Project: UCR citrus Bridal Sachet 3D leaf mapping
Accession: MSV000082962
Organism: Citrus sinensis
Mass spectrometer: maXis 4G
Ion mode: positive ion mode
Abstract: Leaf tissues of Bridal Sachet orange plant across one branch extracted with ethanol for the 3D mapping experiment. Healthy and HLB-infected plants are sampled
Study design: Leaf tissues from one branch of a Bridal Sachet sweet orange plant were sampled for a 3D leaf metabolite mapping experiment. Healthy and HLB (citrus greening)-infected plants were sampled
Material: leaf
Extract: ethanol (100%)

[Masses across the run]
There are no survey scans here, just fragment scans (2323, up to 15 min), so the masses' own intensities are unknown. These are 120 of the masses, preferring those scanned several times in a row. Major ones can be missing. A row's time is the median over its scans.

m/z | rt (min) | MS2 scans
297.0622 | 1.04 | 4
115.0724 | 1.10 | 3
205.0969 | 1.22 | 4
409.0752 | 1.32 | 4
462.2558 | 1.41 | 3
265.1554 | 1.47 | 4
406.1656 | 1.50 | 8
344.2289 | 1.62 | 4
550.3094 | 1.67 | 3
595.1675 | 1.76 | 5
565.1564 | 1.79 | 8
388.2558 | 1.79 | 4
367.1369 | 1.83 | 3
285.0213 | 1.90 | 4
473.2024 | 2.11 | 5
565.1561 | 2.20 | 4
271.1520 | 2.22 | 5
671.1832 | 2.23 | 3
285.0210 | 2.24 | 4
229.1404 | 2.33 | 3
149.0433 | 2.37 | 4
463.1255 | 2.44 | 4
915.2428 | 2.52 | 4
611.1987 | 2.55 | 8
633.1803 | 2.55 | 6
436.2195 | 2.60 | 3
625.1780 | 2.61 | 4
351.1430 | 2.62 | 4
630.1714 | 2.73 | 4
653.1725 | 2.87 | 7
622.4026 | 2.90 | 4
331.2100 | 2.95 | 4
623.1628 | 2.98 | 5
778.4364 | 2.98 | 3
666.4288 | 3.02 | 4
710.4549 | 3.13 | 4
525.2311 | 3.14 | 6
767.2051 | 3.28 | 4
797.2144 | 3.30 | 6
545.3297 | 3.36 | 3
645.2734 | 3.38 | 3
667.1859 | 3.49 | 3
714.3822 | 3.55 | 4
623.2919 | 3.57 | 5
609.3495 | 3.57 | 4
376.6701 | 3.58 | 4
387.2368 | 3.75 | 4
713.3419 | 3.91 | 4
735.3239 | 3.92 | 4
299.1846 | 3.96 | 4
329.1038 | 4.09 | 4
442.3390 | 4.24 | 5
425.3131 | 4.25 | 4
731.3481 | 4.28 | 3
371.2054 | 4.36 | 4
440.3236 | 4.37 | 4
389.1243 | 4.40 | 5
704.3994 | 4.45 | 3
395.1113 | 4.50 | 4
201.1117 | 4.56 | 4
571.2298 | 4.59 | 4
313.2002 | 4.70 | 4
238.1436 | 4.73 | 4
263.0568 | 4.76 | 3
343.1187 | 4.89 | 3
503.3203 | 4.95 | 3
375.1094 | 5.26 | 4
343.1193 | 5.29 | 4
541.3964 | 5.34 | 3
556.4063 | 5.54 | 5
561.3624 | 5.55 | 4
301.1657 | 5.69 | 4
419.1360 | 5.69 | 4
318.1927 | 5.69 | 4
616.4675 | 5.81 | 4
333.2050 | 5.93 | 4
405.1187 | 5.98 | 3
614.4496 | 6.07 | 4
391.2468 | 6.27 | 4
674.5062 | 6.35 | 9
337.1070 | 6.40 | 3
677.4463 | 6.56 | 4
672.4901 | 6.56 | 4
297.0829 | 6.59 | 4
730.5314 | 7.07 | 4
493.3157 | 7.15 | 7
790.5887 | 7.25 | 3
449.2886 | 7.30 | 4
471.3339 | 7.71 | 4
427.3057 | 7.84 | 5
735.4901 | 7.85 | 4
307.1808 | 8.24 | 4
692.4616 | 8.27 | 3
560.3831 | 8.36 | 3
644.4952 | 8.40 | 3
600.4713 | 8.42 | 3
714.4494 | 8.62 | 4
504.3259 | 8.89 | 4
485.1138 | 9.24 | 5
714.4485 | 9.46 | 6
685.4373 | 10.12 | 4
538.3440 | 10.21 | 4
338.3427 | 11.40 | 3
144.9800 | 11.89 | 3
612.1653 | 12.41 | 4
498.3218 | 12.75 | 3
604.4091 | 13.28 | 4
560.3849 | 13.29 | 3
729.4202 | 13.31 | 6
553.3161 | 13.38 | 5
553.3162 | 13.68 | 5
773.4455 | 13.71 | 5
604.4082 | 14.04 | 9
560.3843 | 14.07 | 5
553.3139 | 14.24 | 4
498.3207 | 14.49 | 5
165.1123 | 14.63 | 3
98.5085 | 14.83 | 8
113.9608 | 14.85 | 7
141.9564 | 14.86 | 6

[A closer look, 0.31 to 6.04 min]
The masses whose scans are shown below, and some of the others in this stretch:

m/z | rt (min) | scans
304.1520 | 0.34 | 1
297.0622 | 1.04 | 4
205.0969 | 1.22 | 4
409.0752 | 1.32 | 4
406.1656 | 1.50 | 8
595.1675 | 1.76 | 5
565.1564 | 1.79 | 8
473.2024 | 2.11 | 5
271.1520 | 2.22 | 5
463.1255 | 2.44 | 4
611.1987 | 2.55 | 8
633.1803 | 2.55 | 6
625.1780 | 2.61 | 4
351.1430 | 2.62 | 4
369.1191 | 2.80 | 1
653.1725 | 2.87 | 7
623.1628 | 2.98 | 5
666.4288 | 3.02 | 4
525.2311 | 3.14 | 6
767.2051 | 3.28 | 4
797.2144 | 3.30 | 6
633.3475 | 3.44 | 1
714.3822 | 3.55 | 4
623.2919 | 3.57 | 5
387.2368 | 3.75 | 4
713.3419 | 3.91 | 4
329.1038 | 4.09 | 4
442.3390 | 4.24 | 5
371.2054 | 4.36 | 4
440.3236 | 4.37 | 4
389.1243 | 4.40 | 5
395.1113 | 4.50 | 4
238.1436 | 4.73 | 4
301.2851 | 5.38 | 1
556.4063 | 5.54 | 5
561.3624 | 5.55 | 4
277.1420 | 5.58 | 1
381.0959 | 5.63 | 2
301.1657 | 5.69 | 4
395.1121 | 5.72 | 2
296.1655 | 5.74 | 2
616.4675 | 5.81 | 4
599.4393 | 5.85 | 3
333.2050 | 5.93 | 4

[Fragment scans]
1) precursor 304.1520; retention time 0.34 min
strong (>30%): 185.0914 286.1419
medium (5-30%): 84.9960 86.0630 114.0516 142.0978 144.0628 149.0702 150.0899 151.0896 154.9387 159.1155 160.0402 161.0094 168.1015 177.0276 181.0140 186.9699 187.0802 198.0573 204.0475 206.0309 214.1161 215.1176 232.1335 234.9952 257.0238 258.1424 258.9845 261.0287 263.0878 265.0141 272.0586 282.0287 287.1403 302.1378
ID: Precursor loses H2O to 286.1419, C6H10O5 to 142.0978. No confident formula. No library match.

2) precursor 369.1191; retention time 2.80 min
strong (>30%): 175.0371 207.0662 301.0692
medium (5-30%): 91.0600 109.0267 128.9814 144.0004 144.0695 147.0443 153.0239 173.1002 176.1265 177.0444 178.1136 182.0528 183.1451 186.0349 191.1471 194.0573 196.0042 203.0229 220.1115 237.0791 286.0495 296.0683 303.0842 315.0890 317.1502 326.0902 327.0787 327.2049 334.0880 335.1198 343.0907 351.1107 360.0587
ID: The ion is C17H21O9+. This scan alone may not settle the call.

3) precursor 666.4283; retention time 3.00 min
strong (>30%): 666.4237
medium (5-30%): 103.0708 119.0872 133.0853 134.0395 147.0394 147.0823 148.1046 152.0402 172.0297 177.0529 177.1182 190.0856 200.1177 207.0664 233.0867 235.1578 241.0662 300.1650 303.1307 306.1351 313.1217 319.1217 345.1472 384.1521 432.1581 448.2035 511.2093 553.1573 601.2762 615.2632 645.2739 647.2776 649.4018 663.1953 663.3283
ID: Best ion formula, uncertain: C29H64NO15+. This scan alone may not settle the call.

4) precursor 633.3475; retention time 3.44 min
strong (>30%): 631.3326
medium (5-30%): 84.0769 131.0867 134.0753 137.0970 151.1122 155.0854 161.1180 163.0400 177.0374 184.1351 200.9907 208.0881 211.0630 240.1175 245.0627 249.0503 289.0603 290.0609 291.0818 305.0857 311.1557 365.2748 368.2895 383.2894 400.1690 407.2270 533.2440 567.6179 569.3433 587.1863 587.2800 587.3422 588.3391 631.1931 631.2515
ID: Precursor loses CH2O2 to 587.3422. Fragments with one fitting formula: 155.0854 C12H11+, 151.1122 C10H15O+, 137.0970 C9H13O+. No confident formula. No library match.

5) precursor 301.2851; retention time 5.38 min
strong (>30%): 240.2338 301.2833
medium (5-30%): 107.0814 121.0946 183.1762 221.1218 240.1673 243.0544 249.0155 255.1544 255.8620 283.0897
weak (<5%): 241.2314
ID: C17H37N2O2+; most likely C17H36N2O2 as [M+H]+. No structure assigned.

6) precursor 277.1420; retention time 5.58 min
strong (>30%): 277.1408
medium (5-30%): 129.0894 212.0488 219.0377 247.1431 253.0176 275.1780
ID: Best ion formula, uncertain: C14H22NaO4+. This ion alone may not settle the call.

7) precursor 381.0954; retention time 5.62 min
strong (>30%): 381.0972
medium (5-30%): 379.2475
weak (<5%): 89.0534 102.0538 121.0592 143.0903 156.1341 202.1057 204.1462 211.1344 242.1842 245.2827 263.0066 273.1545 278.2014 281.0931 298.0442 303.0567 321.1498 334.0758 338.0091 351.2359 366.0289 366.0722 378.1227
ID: Best ion formula, uncertain: C19H18NaO7+. This scan alone may not settle the call.

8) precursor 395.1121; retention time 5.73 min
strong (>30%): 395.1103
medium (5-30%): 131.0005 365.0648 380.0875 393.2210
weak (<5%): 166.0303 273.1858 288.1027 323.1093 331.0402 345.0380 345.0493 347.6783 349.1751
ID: The ion is C20H20NaO7+. This scan alone may not settle the call.

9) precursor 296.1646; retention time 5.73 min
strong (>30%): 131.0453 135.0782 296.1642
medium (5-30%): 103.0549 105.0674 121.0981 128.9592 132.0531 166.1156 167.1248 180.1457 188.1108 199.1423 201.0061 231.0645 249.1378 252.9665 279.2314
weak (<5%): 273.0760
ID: Best ion formula, uncertain: C19H22NO2+. Much of the strong signal is not assigned to this ion.

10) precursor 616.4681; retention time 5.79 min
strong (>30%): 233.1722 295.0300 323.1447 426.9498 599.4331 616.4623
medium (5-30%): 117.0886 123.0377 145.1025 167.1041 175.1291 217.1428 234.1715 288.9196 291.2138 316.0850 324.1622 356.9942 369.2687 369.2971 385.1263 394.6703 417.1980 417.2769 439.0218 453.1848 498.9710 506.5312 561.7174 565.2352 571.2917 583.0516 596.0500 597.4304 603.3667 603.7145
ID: Best ion formula, uncertain: C30H66NO11+. This scan alone may not settle the call. Much of the strong signal is not assigned to this ion.

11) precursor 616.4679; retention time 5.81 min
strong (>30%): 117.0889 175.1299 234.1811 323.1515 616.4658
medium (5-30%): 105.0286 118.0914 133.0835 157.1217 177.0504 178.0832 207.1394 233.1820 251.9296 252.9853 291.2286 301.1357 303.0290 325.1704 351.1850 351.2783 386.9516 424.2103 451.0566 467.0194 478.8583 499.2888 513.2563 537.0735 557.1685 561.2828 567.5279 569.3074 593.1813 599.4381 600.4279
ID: Best ion formula, uncertain: C30H66NO11+. This scan alone may not settle the call. Much of the strong signal is not assigned to this ion.

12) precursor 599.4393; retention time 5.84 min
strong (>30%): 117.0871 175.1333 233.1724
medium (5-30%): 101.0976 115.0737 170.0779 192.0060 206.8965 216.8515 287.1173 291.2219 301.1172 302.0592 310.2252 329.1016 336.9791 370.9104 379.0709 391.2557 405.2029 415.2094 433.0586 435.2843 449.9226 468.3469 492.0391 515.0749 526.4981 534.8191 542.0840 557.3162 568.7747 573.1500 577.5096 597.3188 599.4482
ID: The ion is C30H63O11+. This scan alone may not settle the call. Much of the strong signal is not assigned to this ion.

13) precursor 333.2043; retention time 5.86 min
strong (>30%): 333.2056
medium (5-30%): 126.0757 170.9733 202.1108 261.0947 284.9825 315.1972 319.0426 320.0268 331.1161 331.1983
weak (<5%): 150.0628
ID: Best ion formula, uncertain: C20H29O4+. This scan alone may not settle the call.

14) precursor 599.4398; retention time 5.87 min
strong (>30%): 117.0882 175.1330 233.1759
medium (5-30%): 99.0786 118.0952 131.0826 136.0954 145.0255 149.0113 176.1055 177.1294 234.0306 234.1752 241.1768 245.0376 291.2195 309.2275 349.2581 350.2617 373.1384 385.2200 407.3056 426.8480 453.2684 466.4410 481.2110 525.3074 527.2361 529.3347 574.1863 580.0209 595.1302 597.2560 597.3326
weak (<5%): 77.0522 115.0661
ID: The ion is C30H63O11+. This scan alone may not settle the call. Much of the strong signal is not assigned to this ion.

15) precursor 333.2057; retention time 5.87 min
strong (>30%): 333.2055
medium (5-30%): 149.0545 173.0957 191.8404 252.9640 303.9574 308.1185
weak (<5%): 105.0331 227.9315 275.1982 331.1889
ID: Best ion formula, uncertain: C20H29O4+. This scan alone may not settle the call.

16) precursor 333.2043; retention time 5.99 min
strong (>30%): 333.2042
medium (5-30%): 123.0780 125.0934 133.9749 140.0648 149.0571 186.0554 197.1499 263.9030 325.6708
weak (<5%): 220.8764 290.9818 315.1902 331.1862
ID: Best ion formula, uncertain: C20H29O4+. This scan alone may not settle the call.

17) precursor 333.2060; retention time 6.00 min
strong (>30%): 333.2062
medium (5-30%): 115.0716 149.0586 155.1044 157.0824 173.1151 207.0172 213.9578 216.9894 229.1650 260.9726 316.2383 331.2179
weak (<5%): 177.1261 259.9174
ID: Best ion formula, uncertain: C20H29O4+. This scan alone may not settle the call.

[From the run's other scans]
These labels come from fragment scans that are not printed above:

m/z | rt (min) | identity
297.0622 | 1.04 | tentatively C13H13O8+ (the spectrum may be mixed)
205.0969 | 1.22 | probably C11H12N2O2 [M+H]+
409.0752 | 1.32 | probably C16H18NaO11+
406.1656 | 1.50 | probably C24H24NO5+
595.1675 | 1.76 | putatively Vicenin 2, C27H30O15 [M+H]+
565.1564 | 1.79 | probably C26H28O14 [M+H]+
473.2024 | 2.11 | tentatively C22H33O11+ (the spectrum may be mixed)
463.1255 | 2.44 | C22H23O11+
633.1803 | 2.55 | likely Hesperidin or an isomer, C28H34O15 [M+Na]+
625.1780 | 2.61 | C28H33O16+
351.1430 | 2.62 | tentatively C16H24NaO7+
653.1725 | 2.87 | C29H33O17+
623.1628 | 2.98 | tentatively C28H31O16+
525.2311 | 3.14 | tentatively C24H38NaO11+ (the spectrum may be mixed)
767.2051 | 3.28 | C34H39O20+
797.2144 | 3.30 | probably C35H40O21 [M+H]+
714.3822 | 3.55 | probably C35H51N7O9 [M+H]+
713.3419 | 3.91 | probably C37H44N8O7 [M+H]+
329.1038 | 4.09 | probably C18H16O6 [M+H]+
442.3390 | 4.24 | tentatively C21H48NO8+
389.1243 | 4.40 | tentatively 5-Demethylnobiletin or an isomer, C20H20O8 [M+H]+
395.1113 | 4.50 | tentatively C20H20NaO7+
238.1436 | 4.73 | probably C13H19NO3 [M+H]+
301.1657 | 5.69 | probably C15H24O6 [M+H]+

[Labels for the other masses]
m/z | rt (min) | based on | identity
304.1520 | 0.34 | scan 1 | unlabelled
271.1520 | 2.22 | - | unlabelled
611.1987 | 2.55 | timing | probably [M+H]+ of the molecule that gives 633.1803 (likely Hesperidin or an isomer)
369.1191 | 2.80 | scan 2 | probably C17H21O9+
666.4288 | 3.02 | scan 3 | tentatively C29H64NO15+, in a PEG-type series, so probably a contaminant
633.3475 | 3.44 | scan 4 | unlabelled
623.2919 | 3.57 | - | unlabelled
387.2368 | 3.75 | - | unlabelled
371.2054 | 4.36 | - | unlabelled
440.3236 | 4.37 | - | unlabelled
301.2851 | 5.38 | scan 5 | probably C17H36N2O2 [M+H]+
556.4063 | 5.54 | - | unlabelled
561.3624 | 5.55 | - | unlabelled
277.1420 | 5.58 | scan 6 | tentatively C14H22NaO4+
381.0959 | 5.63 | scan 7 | tentatively C19H18NaO7+
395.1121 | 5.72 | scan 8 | probably C20H20NaO7+
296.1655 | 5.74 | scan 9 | tentatively C19H22NO2+ (the spectrum may be mixed)
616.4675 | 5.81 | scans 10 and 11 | tentatively C30H66NO11+ (the spectrum may be mixed)
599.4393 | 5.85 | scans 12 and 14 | probably C30H63O11+ (the spectrum may be mixed)
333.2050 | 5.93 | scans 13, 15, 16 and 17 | tentatively C20H29O4+

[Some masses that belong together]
- At 2.55 min, 2 masses probably come from one molecule, likely Hesperidin or an isomer (C28H34O15): 633.1803 [M+Na]+ and 611.1987 [M+H]+.